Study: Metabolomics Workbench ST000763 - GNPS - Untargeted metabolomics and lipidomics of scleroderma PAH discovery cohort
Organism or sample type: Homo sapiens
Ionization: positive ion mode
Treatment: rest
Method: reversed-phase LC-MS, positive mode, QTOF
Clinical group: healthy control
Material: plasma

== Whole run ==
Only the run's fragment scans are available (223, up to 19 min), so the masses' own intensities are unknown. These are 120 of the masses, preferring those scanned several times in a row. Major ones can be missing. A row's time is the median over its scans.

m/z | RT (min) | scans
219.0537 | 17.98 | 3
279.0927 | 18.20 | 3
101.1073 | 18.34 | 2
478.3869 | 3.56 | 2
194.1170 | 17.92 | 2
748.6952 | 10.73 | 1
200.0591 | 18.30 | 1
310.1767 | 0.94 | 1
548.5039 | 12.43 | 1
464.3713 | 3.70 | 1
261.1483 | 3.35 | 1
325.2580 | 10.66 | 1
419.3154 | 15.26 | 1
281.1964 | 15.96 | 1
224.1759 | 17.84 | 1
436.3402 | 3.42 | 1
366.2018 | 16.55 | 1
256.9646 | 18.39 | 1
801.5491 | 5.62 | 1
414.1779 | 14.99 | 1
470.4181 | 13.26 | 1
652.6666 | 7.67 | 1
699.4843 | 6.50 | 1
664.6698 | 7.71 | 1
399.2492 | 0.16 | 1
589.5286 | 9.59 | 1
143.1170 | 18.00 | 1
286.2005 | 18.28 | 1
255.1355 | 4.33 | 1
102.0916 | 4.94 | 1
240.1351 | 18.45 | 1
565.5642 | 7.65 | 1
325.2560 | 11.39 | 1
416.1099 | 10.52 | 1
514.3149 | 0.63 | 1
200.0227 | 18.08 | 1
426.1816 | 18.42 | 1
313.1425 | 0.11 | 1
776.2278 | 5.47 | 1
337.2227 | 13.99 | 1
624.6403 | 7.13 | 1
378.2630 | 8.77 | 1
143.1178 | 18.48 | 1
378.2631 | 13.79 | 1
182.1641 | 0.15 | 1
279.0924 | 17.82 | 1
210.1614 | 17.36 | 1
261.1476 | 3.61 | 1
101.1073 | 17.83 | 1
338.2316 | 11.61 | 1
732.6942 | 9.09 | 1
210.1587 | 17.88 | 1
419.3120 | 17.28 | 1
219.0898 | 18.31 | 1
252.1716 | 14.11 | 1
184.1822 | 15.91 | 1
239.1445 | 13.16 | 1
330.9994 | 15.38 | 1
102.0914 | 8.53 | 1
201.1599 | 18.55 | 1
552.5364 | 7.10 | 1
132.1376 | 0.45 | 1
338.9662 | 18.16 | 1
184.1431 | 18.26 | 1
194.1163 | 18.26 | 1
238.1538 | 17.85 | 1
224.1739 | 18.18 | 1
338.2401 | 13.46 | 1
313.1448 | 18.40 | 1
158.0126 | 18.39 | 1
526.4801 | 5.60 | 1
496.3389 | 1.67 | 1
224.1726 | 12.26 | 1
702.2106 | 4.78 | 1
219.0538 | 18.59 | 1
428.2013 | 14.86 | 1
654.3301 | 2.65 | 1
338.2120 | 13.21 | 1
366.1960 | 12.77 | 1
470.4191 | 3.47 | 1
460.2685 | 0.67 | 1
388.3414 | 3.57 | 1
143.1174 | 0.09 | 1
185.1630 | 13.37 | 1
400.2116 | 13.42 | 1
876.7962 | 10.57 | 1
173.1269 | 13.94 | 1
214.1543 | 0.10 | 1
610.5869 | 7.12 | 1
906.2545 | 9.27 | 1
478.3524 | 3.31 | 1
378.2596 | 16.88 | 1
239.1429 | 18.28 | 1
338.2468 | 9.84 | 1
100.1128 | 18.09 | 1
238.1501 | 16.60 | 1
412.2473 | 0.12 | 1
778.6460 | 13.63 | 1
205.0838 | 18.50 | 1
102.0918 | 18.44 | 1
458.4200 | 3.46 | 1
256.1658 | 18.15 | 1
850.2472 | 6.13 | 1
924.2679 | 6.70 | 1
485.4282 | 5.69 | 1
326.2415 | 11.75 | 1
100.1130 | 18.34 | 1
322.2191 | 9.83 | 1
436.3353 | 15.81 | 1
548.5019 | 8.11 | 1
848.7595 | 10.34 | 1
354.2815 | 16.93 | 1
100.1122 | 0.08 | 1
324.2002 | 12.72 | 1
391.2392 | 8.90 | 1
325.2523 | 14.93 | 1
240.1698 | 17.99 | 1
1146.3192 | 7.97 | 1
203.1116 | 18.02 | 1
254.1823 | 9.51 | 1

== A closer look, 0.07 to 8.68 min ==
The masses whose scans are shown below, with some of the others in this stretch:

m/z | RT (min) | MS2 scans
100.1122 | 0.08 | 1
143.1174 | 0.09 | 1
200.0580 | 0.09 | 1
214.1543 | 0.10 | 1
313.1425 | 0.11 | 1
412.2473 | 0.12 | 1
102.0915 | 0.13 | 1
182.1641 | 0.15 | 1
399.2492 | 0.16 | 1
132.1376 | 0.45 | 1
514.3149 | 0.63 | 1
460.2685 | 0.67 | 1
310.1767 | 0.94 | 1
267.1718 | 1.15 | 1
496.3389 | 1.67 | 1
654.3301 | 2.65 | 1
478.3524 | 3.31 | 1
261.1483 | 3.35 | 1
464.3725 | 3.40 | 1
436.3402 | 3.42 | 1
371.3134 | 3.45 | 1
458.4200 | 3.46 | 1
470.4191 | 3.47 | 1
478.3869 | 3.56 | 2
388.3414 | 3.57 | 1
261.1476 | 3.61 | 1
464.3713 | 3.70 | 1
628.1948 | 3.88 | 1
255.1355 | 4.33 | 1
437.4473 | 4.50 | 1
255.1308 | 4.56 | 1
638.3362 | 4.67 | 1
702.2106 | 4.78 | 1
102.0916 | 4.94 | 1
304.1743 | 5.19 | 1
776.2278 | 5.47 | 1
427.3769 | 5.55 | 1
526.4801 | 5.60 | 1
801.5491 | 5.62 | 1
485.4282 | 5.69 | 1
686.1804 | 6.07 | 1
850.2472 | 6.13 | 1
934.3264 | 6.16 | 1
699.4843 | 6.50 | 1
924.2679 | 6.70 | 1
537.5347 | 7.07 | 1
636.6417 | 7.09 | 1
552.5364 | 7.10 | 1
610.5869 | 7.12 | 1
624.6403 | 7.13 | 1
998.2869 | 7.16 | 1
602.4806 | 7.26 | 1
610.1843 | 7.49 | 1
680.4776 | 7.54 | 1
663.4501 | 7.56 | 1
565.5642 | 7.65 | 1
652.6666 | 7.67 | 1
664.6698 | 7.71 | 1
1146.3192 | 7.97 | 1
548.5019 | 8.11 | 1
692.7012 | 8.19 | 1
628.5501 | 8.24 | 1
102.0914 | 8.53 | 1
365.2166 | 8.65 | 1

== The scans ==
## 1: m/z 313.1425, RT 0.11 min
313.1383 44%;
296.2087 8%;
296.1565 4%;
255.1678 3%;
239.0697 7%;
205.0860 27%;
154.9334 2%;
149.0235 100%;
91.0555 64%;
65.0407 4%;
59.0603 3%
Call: [M+H]+ of C19H20O4; probably Benzyl butyl phthalate, CCCCOC(=O)c1ccccc1C(=O)OCc1ccccc1 or a near isomer. Confidence 0.81.
Possible structures for C19H20O4 [M+H]+ (probability):
Benzyl butyl phthalate, CCCCOC(=O)c1ccccc1C(=O)OCc1ccccc1 45%
not listed 55%
Fragment ions:
239.0697 = C15H11O3+
205.0860 = C12H13O3+
149.0235 = C8H5O3+
91.0555 = C7H7+

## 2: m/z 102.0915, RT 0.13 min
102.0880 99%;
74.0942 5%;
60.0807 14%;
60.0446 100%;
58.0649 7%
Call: Neutral losses: C2H2O to 60.0807, C3H6 to 60.0446. Low-mass fragments fit 60.0807 C3H10N+, 60.0446 C2H6NO+, 58.0649 C3H8N+. Formula candidates: C5H12NO+ 0.48.

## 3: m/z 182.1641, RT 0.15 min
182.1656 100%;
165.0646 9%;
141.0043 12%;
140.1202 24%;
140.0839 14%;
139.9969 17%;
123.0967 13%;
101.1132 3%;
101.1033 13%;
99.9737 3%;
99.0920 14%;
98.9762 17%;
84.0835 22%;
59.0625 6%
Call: The ion is C10H20N3+. A better scan would help confirm this.

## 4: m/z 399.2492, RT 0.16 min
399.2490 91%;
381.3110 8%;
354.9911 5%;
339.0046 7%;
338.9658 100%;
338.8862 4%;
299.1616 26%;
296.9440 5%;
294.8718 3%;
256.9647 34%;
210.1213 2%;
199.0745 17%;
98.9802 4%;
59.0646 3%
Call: Tentative composition C18H40O7P+.

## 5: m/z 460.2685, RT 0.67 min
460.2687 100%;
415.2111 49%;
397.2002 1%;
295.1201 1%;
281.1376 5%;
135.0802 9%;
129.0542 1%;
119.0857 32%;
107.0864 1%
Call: Tentative composition C26H38NO6+. Confidence 0.59.
Fragment ions:
460.2687 = precursor
415.2111 = C24H31O6+
281.1376 = C15H21O5+
135.0802 = C9H11O+
119.0857 = C9H11+

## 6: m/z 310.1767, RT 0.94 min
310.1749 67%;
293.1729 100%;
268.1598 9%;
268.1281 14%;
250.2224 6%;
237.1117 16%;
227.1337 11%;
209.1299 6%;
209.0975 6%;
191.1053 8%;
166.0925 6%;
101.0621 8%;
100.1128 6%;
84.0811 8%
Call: Low-mass fragments fit 100.1128 C6H14N+, 84.0811 C5H10N+. Formula candidates: C15H24N3O4+ 0.20.

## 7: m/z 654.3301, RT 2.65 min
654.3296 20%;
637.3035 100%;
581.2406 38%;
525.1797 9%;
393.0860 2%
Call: Tentative composition C33H54NO8P2+. Confidence 0.51.
Possible structures for C33H50O8P2 [M+NH4]+ (probability):
CC(C)(C)c1ccc(OP2(=O)OCC3(CO2)COP(=O)(Oc2ccc(C(C)(C)C)cc2C(C)(C)C)OC3)c(C(C)(C)C)c1 38%
not listed 62%
Fragment ions:
654.3296 = precursor
637.3035 = C33H51O8P2+
581.2406 = C29H43O8P2+
525.1797 = C25H35O8P2+

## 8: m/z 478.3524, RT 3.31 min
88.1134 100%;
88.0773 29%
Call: Low-mass fragments fit 88.1134 C5H14N+. Formula candidates: C28H48NO5+ 0.34.

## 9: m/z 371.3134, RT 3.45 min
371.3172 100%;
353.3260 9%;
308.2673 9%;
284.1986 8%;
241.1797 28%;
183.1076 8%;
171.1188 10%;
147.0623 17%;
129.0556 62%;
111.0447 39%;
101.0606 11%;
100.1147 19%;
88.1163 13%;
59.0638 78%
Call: [M+H]+ of C22H42O4; best candidate, uncertain: Di(2-ethylhexyl) adipate, CCCCC(CC)COC(=O)CCCCC(=O)OCC(CC)CCCC.

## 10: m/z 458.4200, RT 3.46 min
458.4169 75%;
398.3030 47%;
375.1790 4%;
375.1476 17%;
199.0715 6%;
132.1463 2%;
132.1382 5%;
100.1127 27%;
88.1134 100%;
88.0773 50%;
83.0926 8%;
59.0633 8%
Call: Low-mass fragments fit 100.1127 C6H14N+, 88.1134 C5H14N+.

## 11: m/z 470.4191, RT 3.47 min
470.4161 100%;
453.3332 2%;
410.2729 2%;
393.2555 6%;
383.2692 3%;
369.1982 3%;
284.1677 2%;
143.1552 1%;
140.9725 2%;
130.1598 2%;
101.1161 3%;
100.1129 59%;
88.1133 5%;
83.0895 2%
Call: Formula candidates: C28H56NO4+ 0.54. Under C28H56NO4+: assigned product ions: 100.1129 C6H14N+, 88.1133 C5H14N+.

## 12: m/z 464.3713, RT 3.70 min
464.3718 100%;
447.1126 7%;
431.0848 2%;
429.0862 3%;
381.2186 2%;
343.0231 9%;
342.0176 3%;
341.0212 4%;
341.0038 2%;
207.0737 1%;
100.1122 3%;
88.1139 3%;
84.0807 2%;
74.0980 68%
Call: Tentative composition C28H50NO4+. A better scan would help confirm this.

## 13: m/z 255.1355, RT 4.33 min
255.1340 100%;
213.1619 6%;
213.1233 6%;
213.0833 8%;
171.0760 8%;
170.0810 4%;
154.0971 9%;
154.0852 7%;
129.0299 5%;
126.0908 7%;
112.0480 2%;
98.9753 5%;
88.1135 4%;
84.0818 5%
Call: Low-mass fragments fit 84.0818 C5H10N+. Possible markers: 84.0818 (lysine or pipecolate immonium).

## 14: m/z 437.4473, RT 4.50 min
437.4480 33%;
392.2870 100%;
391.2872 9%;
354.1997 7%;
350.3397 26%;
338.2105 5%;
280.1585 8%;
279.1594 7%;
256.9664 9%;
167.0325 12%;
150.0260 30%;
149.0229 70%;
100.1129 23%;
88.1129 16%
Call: Tentative composition C28H57N2O+. A better scan would help confirm this.

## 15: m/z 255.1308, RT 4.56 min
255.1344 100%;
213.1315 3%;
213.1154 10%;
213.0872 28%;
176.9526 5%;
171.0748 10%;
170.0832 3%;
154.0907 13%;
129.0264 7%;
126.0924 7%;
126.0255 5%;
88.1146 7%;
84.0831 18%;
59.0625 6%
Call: Low-mass fragments fit 126.0924 C7H12NO+.

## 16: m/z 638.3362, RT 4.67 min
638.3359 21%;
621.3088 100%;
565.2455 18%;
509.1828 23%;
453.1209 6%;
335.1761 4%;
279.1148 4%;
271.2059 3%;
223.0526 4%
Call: Tentative composition C33H54NO7P2+. Confidence 0.59.
Possible structures for C33H50O7P2 [M+NH4]+ (probability):
CC(C)(C)c1ccc(OP2OCC3(CO2)COP(=O)(Oc2ccc(C(C)(C)C)cc2C(C)(C)C)OC3)c(C(C)(C)C)c1 39%
not listed 61%
Fragment ions:
638.3359 = precursor
621.3088 = C33H51O7P2+
565.2455 = C29H43O7P2+
509.1828 = C25H35O7P2+
453.1209 = C21H27O7P2+

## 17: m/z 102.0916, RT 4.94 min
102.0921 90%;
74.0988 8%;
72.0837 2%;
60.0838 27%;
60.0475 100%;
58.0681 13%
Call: Tentative composition C5H12NO+.

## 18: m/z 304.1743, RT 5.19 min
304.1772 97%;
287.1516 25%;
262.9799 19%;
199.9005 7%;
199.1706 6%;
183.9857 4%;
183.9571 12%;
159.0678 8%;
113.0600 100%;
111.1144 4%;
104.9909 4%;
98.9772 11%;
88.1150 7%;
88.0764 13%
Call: [M+NH4]+ of C14H22O6; a weak lead is C=C(C)C(=O)OCCOCCOCCOC(=O)C(=C)C or something close to it. Confidence 0.52.
Possible structures for C14H22O6 [M+NH4]+ (probability):
C=C(C)C(=O)OCCOCCOCCOC(=O)C(=C)C 42%
not listed 58%
Fragment ions:
304.1772 = precursor
199.1706 = C12H23O2+
113.0600 = C6H9O2+

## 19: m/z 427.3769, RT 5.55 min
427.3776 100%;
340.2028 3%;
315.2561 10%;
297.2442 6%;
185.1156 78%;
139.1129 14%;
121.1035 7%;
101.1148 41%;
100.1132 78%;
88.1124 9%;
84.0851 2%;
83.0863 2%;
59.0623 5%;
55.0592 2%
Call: Tentative composition C26H51O4+. A better scan would help confirm this.

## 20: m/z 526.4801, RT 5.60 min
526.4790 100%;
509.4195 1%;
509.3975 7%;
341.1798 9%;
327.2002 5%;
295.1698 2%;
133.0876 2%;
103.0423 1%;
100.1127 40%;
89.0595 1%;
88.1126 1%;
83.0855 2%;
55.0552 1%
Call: Low-mass fragments fit 100.1127 C6H14N+. Formula candidates: C32H64NO4+ 0.32.

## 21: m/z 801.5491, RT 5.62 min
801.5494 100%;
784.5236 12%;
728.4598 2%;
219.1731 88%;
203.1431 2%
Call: [M+NH4]+ of C48H69N3O6; best candidate, uncertain: Irganox 3114, CC(C)(C)c1cc(Cn2c(=O)n(Cc3cc(C(C)(C)C)c(O)c(C(C)(C)C)c3)c(=O)n(Cc3cc(C(C)(C)C)c(O)c(C(C)(C)C)c3)c2=O)cc(C(C)(C)C)c1O. Confidence 0.65.
Possible structures for C48H69N3O6 [M+NH4]+ (probability):
Irganox 3114, CC(C)(C)c1cc(Cn2c(=O)n(Cc3cc(C(C)(C)C)c(O)c(C(C)(C)C)c3)c(=O)n(Cc3cc(C(C)(C)C)c(O)c(C(C)(C)C)c3)c2=O)cc(C(C)(C)C)c1O 65%
not listed 35%
Fragment ions:
801.5494 = precursor
784.5236 = C48H70N3O6+

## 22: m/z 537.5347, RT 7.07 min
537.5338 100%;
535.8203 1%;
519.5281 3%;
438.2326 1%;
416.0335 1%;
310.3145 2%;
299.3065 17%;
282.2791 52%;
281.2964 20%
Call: [M+H]+ of C34H68N2O2; probably N-[2-(hexadecanoylamino)ethyl]hexadecanamide, CCCCCCCCCCCCCCCC(=O)NCCNC(=O)CCCCCCCCCCCCCCC or a near isomer. Confidence 0.72.
Fragment ions:
537.5338 = precursor
519.5281 = C34H67N2O+
299.3065 = C18H39N2O+
282.2791 = C18H36NO+
281.2964 = C18H37N2+

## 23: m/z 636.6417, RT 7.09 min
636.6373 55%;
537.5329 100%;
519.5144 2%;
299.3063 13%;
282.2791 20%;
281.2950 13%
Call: Reads as inorganic or metal-containing ion. A better scan would help confirm this. Confidence 0.74.

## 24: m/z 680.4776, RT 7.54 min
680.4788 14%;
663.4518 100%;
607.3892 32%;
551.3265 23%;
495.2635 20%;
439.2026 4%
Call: Likely Tris(2,4-di-tert-butylphenyl)phosphate, CC(C)(C)c1ccc(OP(=O)(Oc2ccc(C(C)(C)C)cc2C(C)(C)C)Oc2ccc(C(C)(C)C)cc2C(C)(C)C)c(C(C)(C)C)c1 (C42H63O4P, [M+NH4]+). Confidence 0.73. Likely class: Organic phosphoric acids and derivatives.
Possible structures for C42H63O4P [M+NH4]+ (probability):
Tris(2,4-di-tert-butylphenyl)phosphate, CC(C)(C)c1ccc(OP(=O)(Oc2ccc(C(C)(C)C)cc2C(C)(C)C)Oc2ccc(C(C)(C)C)cc2C(C)(C)C)c(C(C)(C)C)c1 73%
tris(3,5-ditert-butylphenyl) phosphate, CC(C)(C)c1cc(OP(=O)(Oc2cc(C(C)(C)C)cc(C(C)(C)C)c2)Oc2cc(C(C)(C)C)cc(C(C)(C)C)c2)cc(C(C)(C)C)c1 4%
not listed 23%
Fragment ions:
680.4788 = precursor
663.4518 = C42H64O4P+
607.3892 = C38H56O4P+
551.3265 = C34H48O4P+
495.2635 = C30H40O4P+

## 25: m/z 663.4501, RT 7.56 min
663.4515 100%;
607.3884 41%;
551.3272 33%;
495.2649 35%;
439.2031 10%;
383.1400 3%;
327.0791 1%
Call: Comes out with scan 24, and together they fit one molecule, C42H63O4P, as [M+NH4]+ there and [M+H]+ here. Tris(2,4-di-tert-butylphenyl)phosphate, C42H63O4P, [M+H]+, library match (level 2). SMILES CC(C)(C)c1ccc(OP(=O)(Oc2ccc(C(C)(C)C)cc2C(C)(C)C)Oc2ccc(C(C)(C)C)cc2C(C)(C)C)c(C(C)(C)C)c1.
Fragment ions:
663.4515 = precursor
607.3884 = C38H56O4P+
551.3272 = C34H48O4P+
495.2649 = C30H40O4P+
439.2031 = C26H32O4P+
383.1400 = C22H24O4P+

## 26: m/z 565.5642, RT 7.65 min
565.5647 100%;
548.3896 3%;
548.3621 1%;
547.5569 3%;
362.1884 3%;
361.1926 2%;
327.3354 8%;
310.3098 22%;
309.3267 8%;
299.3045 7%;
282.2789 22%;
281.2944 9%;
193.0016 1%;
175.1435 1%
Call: [M+H]+ of C36H72N2O2; probably N-[2-(hexadecanoylamino)ethyl]octadecanamide, CCCCCCCCCCCCCCCCCC(=O)NCCNC(=O)CCCCCCCCCCCCCCC or a near isomer. Confidence 0.72.
Fragment ions:
565.5647 = precursor
547.5569 = C36H71N2O+
327.3354 = C20H43N2O+
310.3098 = C20H40NO+
309.3267 = C20H41N2+
299.3045 = C18H39N2O+
282.2789 = C18H36NO+
281.2944 = C18H37N2+

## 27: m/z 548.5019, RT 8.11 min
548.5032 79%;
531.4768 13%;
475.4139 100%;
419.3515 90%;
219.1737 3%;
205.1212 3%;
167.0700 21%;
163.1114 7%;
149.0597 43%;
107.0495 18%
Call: [M+NH4]+ of C35H62O3; probably Irganox 1076, CCCCCCCCCCCCCCCCCCOC(=O)CCc1cc(C(C)(C)C)c(O)c(C(C)(C)C)c1 or a near isomer. Confidence 0.87.
Possible structures for C35H62O3 [M+NH4]+ (probability):
Irganox 1076, CCCCCCCCCCCCCCCCCCOC(=O)CCc1cc(C(C)(C)C)c(O)c(C(C)(C)C)c1 39%
octadecyl 3-(2,3-ditert-butyl-4-hydroxyphenyl)propanoate, CCCCCCCCCCCCCCCCCCOC(=O)CCc1ccc(O)c(C(C)(C)C)c1C(C)(C)C 3%
not listed 58%
Fragment ions:
548.5032 = precursor
531.4768 = C35H63O3+
475.4139 = C31H55O3+
419.3515 = C27H47O3+
167.0700 = C9H11O3+
163.1114 = C11H15O+
149.0597 = C9H9O2+
107.0495 = C7H7O+

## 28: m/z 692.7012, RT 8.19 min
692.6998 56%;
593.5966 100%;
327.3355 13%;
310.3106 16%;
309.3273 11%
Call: Formula candidates: C44H90N3O2+ 0.11.

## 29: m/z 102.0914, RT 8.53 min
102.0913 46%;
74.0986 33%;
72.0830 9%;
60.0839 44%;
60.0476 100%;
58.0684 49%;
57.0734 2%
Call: Tentative composition C5H12NO+.

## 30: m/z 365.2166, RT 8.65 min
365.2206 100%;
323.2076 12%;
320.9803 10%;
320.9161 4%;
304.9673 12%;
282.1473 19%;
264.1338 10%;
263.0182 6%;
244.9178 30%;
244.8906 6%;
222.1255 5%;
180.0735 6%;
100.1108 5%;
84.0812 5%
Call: Neutral losses: C2H2O to 323.2076. Low-mass fragments fit 84.0812 C5H10N+. Possible markers: 84.0812 (lysine or pipecolate immonium).

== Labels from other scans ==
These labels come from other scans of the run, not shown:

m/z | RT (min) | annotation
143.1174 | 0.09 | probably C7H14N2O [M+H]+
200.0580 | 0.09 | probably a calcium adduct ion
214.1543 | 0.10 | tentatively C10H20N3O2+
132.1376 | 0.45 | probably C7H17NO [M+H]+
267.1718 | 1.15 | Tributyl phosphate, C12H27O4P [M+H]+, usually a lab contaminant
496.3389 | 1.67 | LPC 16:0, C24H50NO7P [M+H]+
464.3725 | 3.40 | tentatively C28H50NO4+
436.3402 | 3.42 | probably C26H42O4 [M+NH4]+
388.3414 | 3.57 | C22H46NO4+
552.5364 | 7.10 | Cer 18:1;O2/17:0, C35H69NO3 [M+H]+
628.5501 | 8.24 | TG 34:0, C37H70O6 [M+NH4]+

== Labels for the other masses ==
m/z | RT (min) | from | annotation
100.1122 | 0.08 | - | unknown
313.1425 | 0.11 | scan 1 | likely Benzyl butyl phthalate or an isomer, C19H20O4 [M+H]+, usually a lab contaminant
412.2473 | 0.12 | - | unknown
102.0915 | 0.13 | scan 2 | unknown
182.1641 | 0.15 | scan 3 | probably C10H20N3+
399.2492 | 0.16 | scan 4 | tentatively C18H40O7P+
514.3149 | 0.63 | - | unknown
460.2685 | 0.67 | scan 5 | tentatively C26H38NO6+
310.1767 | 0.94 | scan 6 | unknown
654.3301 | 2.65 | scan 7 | tentatively C33H54NO8P2+
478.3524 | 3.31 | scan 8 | unknown
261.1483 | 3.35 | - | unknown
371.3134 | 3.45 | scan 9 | tentatively Di(2-ethylhexyl) adipate, C22H42O4 [M+H]+, usually a lab contaminant
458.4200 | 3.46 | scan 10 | unknown
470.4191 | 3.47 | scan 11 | unknown
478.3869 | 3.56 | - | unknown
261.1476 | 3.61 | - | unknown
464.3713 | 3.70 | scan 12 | tentatively C28H50NO4+
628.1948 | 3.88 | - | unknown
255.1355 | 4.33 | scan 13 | unknown
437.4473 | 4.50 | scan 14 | tentatively C28H57N2O+
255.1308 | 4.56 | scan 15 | unknown
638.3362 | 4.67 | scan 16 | tentatively C33H54NO7P2+
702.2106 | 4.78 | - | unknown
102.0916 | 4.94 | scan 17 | tentatively C5H12NO+
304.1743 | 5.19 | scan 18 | tentatively C=C(C)C(=O)OCCOCCOCCOC(=O)C(=C)C or an isomer, C14H22O6 [M+NH4]+, usually a lab contaminant
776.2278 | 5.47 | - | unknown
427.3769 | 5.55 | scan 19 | tentatively C26H51O4+
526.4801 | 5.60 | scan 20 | unknown
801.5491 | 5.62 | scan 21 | tentatively Irganox 3114, C48H69N3O6 [M+NH4]+, usually a lab contaminant
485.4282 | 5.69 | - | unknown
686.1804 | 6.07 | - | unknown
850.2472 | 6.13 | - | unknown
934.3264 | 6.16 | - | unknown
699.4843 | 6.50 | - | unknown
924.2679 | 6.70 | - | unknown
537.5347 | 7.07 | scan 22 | likely N-[2-(hexadecanoylamino)ethyl]hexadecanamide or an isomer, C34H68N2O2 [M+H]+, usually a lab contaminant
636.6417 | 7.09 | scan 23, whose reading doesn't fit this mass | unknown
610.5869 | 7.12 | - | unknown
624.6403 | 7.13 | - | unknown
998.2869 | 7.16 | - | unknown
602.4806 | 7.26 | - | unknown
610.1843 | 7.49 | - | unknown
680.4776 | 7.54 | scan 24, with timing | probably [M+NH4]+ of the molecule that gives 663.4501 (putatively Tris(2,4-di-tert-butylphenyl)phosphate), usually a lab contaminant
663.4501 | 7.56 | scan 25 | putatively Tris(2,4-di-tert-butylphenyl)phosphate, C42H63O4P [M+H]+, usually a lab contaminant
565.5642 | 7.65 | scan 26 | likely N-[2-(hexadecanoylamino)ethyl]octadecanamide or an isomer, C36H72N2O2 [M+H]+, usually a lab contaminant
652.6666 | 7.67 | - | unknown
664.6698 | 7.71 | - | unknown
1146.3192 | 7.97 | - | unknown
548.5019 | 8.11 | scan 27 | likely Irganox 1076 or an isomer, C35H62O3 [M+NH4]+, usually a lab contaminant
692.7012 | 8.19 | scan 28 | unknown
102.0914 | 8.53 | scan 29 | tentatively C5H12NO+
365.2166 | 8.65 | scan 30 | unknown

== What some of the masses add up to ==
- At 7.56 min, 2 masses probably come from one molecule, putatively Tris(2,4-di-tert-butylphenyl)phosphate (C42H63O4P), usually a lab contaminant: 663.4501 [M+H]+ and 680.4776 [M+NH4]+.